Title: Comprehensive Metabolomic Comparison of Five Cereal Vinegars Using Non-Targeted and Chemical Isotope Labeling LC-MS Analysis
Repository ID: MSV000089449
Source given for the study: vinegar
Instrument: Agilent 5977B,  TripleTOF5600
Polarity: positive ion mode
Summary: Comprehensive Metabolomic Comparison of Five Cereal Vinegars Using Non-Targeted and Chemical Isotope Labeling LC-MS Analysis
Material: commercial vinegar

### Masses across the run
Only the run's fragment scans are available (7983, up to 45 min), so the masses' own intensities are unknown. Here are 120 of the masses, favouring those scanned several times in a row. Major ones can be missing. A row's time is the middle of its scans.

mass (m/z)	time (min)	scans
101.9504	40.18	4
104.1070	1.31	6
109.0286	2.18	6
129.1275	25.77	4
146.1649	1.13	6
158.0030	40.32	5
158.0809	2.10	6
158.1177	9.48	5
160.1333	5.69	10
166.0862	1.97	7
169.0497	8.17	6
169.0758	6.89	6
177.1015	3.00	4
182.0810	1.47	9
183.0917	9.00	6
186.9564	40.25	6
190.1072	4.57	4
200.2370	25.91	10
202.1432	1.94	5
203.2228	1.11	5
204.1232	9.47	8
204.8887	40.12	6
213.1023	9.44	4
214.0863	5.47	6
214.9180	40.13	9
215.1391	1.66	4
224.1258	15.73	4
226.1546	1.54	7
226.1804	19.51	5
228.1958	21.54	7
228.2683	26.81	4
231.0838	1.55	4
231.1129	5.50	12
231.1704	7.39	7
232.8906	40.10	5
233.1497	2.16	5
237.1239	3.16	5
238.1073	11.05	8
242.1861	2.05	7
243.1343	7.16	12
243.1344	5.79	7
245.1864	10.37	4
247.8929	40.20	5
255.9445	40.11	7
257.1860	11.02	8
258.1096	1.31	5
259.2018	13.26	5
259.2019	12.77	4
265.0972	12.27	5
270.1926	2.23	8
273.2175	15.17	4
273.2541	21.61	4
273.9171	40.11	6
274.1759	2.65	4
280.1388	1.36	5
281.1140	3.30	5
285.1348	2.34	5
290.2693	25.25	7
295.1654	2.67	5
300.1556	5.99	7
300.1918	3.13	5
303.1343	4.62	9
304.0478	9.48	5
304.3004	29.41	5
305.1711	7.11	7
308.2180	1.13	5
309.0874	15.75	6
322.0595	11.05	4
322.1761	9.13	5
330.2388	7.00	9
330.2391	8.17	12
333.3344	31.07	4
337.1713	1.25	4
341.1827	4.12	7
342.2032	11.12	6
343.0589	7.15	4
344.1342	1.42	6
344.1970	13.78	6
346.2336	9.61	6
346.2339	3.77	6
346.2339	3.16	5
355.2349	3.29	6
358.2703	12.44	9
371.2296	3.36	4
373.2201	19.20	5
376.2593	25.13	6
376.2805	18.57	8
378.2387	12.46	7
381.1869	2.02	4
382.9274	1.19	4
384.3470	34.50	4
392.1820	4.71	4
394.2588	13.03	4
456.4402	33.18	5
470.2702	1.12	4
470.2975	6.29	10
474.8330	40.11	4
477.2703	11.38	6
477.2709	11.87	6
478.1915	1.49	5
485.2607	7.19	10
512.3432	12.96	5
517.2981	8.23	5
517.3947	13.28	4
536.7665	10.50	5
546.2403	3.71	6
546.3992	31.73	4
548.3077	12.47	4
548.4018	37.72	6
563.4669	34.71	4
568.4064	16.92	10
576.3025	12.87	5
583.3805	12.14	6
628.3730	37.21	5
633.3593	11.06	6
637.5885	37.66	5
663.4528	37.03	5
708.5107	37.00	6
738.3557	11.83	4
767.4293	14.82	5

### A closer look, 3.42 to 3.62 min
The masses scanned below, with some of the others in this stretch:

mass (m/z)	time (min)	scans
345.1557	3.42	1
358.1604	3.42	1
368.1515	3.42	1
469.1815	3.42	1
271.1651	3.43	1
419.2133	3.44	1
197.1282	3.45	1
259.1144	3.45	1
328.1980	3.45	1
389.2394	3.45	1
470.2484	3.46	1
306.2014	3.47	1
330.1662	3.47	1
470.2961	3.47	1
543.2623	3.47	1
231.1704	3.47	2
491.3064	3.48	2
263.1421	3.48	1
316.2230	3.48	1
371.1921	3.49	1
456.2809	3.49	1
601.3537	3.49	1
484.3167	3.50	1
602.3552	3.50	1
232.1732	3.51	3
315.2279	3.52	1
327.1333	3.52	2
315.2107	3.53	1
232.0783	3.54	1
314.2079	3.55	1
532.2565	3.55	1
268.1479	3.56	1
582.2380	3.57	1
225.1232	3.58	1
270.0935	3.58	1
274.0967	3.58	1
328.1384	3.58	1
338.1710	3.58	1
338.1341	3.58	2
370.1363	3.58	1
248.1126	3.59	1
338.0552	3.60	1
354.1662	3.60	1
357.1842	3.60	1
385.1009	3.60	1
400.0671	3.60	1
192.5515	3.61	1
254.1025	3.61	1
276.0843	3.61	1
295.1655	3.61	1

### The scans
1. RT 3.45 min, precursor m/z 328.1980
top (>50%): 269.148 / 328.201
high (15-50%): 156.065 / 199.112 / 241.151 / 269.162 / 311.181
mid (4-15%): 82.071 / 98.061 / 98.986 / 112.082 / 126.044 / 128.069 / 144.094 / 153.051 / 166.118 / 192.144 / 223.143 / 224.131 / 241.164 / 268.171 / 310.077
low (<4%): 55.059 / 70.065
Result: Likely formula C14H25N5O4 ([M+H]+, ion C14H26N5O4+). Confidence 0.91. Likely class: Carboxylic acids and derivatives. This scan alone may not settle the call.
Peaks: 98.061: C5H8NO+ | 144.094: C11H12+• | 166.118: C5H16N3O3+ loss of C9H10N2O | 199.112: C12H13N3+• | 269.148: C11H19N5O3+• | 269.162: C12H21N4O3+ loss of C2H5NO | 328.201: C14H26N5O4+ precursor

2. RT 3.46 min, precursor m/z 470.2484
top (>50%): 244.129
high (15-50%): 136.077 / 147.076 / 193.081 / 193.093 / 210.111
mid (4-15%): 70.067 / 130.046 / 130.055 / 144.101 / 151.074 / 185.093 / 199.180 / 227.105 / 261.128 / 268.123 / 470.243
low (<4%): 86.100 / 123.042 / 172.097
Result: Low-mass fragments fit 147.076 C5H11N2O3+, 136.077 C8H10NO+. Possible markers: 136.077 (tyrosine immonium). No confident formula. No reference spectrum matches.

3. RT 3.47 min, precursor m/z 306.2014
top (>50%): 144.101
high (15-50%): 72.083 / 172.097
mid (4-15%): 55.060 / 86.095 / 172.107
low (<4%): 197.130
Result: Best ion formula, uncertain: C13H28N3O5+. Confidence 0.83.
Peaks: 144.101: C7H14NO2+ loss of C6H14N2O3 | 172.097: C8H14NO3+ loss of C5H14N2O2 | 172.107: C7H14N3O2+ loss of C6H14O3

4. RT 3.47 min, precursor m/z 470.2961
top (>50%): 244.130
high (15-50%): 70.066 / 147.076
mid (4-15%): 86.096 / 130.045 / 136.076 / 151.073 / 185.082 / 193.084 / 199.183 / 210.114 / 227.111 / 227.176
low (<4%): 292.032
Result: Likely formula C22H39N5O6 ([M+H]+, ion C22H40N5O6+). Confidence 0.92.
Peaks: 70.066: C4H8N+ | 86.096: C5H12N+ | 136.076: C8H10NO+ | 147.076: C5H11N2O3+ | 210.114: C11H16NO3+ | 227.176: C12H23N2O2+ | 244.130: C10H18N3O4+

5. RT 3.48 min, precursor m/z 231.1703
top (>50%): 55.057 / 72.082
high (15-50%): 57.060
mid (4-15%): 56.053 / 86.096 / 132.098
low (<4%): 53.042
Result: [M+H]+ of C11H22N2O3; a weak lead is Valylleucine, CC(C)CC(NC(=O)C(N)C(C)C)C(=O)O or something close to it. The call may need more than this one scan. Confidence 0.51.
Peaks: 72.082: C4H10N+ loss of C7H13NO3 | 86.096: C5H12N+ loss of C6H11NO3
Possible structures for C11H22N2O3 [M+H]+ (probability): Valylleucine, CC(C)CC(NC(=O)C(N)C(C)C)C(=O)O (0.38) | ValylIsoleucine, CCC(C)C(NC(=O)C(N)C(C)C)C(=O)O (0.03) | other (0.59)

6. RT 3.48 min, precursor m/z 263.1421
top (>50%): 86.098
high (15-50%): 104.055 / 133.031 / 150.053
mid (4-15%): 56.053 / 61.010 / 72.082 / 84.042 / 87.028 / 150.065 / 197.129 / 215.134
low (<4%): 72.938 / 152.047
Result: The ion is C11H23N2O3S+. This scan alone may not settle the call. Much of the strong signal is not assigned to this ion.

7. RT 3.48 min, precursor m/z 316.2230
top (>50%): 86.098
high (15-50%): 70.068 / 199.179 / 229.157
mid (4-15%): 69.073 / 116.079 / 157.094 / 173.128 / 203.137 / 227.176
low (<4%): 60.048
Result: Likely formula C15H29N3O4 ([M+H]+, ion C15H30N3O4+). This scan alone may not settle the call. Confidence 0.92.
Peaks: 86.098: C5H12N+ | 173.128: C8H17N2O2+ loss of C7H13NO2 | 227.176: C12H23N2O2+ loss of C3H7NO2 | 229.157: C11H21N2O3+ loss of C4H9NO
Possible structures for C15H29N3O4 [M+H]+ (probability): Ile-Ile-Ala, CCC(C)C(N)C(=O)NC(C(=O)NC(C)C(=O)O)C(C)CC (0.08) | Leu-Leu-Ala, CC(C)CC(N)C(=O)NC(CC(C)C)C(=O)NC(C)C(=O)O (0.06) | Ile-Leu-Ala, CCC(C)C(N)C(=O)NC(CC(C)C)C(=O)NC(C)C(=O)O (0.05) | Leu-Ile-Ala, CCC(C)C(NC(=O)C(N)CC(C)C)C(=O)NC(C)C(=O)O (0.04) | other (0.77)

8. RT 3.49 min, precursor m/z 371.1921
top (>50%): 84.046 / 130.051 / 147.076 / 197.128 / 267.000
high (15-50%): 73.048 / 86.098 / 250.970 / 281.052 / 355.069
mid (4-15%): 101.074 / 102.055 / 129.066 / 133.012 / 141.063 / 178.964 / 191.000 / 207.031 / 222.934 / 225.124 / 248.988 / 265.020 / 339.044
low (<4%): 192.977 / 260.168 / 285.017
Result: Low-mass fragments fit 147.076 C5H11N2O3+, 130.051 C5H8NO3+, 129.066 C5H9N2O2+, 102.055 C4H8NO2+. No confident formula. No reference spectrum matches.

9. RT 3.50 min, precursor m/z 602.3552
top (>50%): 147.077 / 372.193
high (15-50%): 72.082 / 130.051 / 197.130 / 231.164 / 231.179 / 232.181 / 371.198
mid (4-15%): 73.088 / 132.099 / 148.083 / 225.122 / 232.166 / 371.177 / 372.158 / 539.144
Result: Best ion formula, uncertain: C27H49N6O9+. What was isolated is the M+1 isotope of that ion.

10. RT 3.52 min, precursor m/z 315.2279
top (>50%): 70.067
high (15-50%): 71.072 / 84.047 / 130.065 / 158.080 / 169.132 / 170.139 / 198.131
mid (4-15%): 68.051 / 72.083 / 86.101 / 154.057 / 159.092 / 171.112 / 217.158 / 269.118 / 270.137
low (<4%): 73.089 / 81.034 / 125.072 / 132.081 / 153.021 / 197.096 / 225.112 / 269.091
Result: Low-mass fragments fit 68.051 C4H6N+. No confident formula. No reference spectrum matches.

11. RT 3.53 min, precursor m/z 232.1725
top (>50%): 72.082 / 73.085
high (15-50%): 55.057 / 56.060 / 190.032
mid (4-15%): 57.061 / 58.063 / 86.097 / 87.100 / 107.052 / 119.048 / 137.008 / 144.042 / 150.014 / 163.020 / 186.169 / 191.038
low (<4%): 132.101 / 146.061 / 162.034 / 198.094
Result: Best ion formula, uncertain: C11H23N2O3+. What was isolated is the M+1 isotope of that ion.

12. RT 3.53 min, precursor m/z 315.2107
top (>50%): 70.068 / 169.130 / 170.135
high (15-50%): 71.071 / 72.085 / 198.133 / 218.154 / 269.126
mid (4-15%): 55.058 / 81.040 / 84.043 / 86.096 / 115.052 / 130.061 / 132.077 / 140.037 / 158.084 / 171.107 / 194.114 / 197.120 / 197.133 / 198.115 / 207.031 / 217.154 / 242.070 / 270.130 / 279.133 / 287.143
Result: Low-mass fragments fit 86.096 C5H12N+. No confident formula. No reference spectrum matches.

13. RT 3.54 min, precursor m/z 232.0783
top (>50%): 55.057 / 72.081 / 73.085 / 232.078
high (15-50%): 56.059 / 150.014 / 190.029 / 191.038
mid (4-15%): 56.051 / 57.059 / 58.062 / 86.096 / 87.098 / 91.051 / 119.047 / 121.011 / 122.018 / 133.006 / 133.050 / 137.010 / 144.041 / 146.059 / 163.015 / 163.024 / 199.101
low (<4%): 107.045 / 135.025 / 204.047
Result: Best ion formula, uncertain: C13H14NOS+. The call may need more than this one scan.

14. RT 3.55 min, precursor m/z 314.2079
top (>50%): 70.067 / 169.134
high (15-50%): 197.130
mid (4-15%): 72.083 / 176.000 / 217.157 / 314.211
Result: Best ion formula, uncertain: C15H28N3O4+. Another ion of the same compound would help confirm this. Confidence 0.77.
Peaks: 169.134: C9H17N2O+ loss of C6H11NO3 | 197.130: C10H17N2O2+ loss of C5H11NO2 | 217.157: C10H21N2O3+ loss of C5H7NO | 314.211: C15H28N3O4+ precursor

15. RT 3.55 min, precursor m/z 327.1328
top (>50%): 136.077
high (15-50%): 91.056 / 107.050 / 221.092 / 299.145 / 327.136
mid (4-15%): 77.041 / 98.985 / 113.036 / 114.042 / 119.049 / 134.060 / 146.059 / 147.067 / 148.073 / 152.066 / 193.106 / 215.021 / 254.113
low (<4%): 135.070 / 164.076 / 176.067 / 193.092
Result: [M+H]+ of C18H18N2O4; probably O=C1NC(Cc2ccc(O)cc2)C(=O)NC1Cc1ccc(O)cc1 or a near isomer. Confidence 0.76. Likely class: Carboxylic acids and derivatives.
Peaks: 107.050: C7H7O+ | 119.049: C8H7O+ | 134.060: C8H8NO+ loss of C10H11NO3 | 136.077: C8H10NO+ loss of C10H9NO3 | 221.092: C11H13N2O3+ loss of C7H6O | 327.136: C18H19N2O4+ precursor

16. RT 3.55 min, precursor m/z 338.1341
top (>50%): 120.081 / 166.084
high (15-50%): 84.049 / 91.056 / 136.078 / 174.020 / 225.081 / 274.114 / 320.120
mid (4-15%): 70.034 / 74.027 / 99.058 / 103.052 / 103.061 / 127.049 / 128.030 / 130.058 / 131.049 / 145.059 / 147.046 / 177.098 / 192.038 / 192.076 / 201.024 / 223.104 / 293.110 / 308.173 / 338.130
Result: Likely formula C15H19N3O6 ([M+H]+, ion C15H20N3O6+). This scan alone may not settle the call. Confidence 0.90.
Peaks: 120.081: C8H10N+ | 131.049: C9H7O+ | 192.076: C9H10N3O2+ loss of C6H10O4
Possible structures for C15H19N3O6 [M+H]+ (probability): Gly-Asp-Phe, NCC(=O)NC(CC(=O)O)C(=O)NC(Cc1ccccc1)C(=O)O (0.09) | Asp-Gly-Phe, NC(CC(=O)O)C(=O)NCC(=O)NC(Cc1ccccc1)C(=O)O (0.03) | other (0.88)

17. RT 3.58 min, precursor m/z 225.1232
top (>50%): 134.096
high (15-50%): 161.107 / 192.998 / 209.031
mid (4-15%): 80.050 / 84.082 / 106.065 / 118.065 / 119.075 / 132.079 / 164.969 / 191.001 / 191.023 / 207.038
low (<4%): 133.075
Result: Likely formula C11H16N2O3 ([M+H]+, ion C11H17N2O3+). Confidence 0.81.
Peaks: 80.050: C5H6N+ loss of C6H11NO3 | 84.082: C5H10N+ loss of C6H7NO3 | 106.065: C7H8N+ loss of C4H9NO3 | 118.065: C8H8N+ loss of C3H9NO3 | 134.096: C9H12N+ loss of C2H5NO3 | 161.107: C10H13N2+ loss of CH2O2 + H2O

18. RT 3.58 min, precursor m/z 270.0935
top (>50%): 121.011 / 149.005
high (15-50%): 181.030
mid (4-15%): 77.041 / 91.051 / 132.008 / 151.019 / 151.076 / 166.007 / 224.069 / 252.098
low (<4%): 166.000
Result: Best ion formula, uncertain: C10H17NNaO6+. Another ion of the same compound would help confirm this.

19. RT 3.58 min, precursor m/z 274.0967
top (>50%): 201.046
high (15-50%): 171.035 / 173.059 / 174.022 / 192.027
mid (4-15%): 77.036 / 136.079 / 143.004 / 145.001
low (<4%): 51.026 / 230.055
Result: No confident formula. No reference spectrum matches.

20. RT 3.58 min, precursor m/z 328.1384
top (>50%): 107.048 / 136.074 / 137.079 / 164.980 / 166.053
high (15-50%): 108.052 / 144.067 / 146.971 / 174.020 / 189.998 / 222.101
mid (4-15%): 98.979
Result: Best ion formula, uncertain: C18H19N2O4+. What was isolated is the M+1 isotope of that ion. Confidence 0.68.

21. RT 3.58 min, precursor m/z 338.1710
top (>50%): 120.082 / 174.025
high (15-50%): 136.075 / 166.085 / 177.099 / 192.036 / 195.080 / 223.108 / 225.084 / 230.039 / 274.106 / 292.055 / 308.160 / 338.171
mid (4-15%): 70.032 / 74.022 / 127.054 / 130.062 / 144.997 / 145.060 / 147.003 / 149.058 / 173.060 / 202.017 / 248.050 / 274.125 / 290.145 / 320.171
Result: Losses from the precursor: CH2O to 308.160. Low-mass fragments fit 145.060 C5H9N2O3+, 127.054 C10H7+, 120.082 C8H10N+. Possible markers: 120.082 (phenylalanine immonium). No confident formula. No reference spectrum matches.

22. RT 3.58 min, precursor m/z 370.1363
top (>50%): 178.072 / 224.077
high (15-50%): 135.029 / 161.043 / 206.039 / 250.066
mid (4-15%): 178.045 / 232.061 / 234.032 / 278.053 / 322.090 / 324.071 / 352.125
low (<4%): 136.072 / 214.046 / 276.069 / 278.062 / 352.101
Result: Best ion formula, uncertain: C17H21N3NaO5+. Another ion of the same compound would help confirm this. Confidence 0.73.
Peaks: 135.029: C4H7O5+ | 161.043: C4H10NaO5+ | 178.072: C6H12NO5+ loss of C11H9N2Na | 232.061: C12H10NO4+ loss of C5H11N2NaO | 352.125: C17H19N3NaO4+ loss of H2O

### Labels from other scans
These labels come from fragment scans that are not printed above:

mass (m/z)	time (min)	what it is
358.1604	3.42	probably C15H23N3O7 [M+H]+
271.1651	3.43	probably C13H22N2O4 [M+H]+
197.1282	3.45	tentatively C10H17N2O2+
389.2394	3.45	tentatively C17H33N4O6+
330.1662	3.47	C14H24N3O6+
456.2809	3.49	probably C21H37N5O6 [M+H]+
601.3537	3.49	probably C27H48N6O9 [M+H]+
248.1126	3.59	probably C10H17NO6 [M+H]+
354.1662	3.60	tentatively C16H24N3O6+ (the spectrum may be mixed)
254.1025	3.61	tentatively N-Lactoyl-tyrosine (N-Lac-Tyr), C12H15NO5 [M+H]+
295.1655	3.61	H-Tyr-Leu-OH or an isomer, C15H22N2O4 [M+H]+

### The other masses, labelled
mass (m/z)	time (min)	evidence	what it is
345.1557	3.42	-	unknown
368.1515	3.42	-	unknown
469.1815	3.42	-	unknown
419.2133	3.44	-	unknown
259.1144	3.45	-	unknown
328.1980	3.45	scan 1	probably C14H25N5O4 [M+H]+
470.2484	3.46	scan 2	unknown
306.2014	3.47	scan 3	tentatively C13H28N3O5+
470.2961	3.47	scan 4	probably C22H39N5O6 [M+H]+
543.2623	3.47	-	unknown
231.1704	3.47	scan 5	tentatively Valylleucine or an isomer, C11H22N2O3 [M+H]+
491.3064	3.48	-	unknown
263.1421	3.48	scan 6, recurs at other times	probably C11H23N2O3S+ (the spectrum may be mixed) (perhaps background, or a peak's tail)
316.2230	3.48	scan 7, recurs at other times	probably C15H29N3O4 [M+H]+ (perhaps background, or a peak's tail)
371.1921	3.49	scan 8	unknown
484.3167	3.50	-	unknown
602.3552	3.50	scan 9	perhaps an isotope peak of C27H49N6O9+
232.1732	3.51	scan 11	perhaps an isotope peak of C11H23N2O3+
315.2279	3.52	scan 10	unknown
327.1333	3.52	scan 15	likely O=C1NC(Cc2ccc(O)cc2)C(=O)NC1Cc1ccc(O)cc1 or an isomer, C18H18N2O4 [M+H]+
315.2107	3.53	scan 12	unknown
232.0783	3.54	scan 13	tentatively C13H14NOS+
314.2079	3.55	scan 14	tentatively C15H28N3O4+
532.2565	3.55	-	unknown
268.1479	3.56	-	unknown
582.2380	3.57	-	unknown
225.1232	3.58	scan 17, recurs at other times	probably C11H16N2O3 [M+H]+ (perhaps background, or a peak's tail)
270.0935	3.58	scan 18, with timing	probably [M+Na]+ of the molecule that gives 248.1126 (C10H17NO6)
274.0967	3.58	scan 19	unknown
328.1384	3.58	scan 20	perhaps an isotope peak of C18H19N2O4+
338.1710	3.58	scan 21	unknown
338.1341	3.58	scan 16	probably C15H19N3O6 [M+H]+
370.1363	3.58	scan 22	tentatively C17H21N3NaO5+
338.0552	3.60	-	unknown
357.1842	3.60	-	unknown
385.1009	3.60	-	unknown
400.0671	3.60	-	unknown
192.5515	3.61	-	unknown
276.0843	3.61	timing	probably [M+Na]+ of the molecule that gives 254.1025 (tentatively N-Lactoyl-tyrosine (N-Lac-Tyr))

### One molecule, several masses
- At 3.59 min, 2 masses probably come from one molecule, C10H17NO6: 248.1126 [M+H]+ and 270.0935 [M+Na]+.
- At 3.61 min, 2 masses probably come from one molecule, tentatively N-Lactoyl-tyrosine (N-Lac-Tyr) (C12H15NO5): 254.1025 [M+H]+ and 276.0843 [M+Na]+.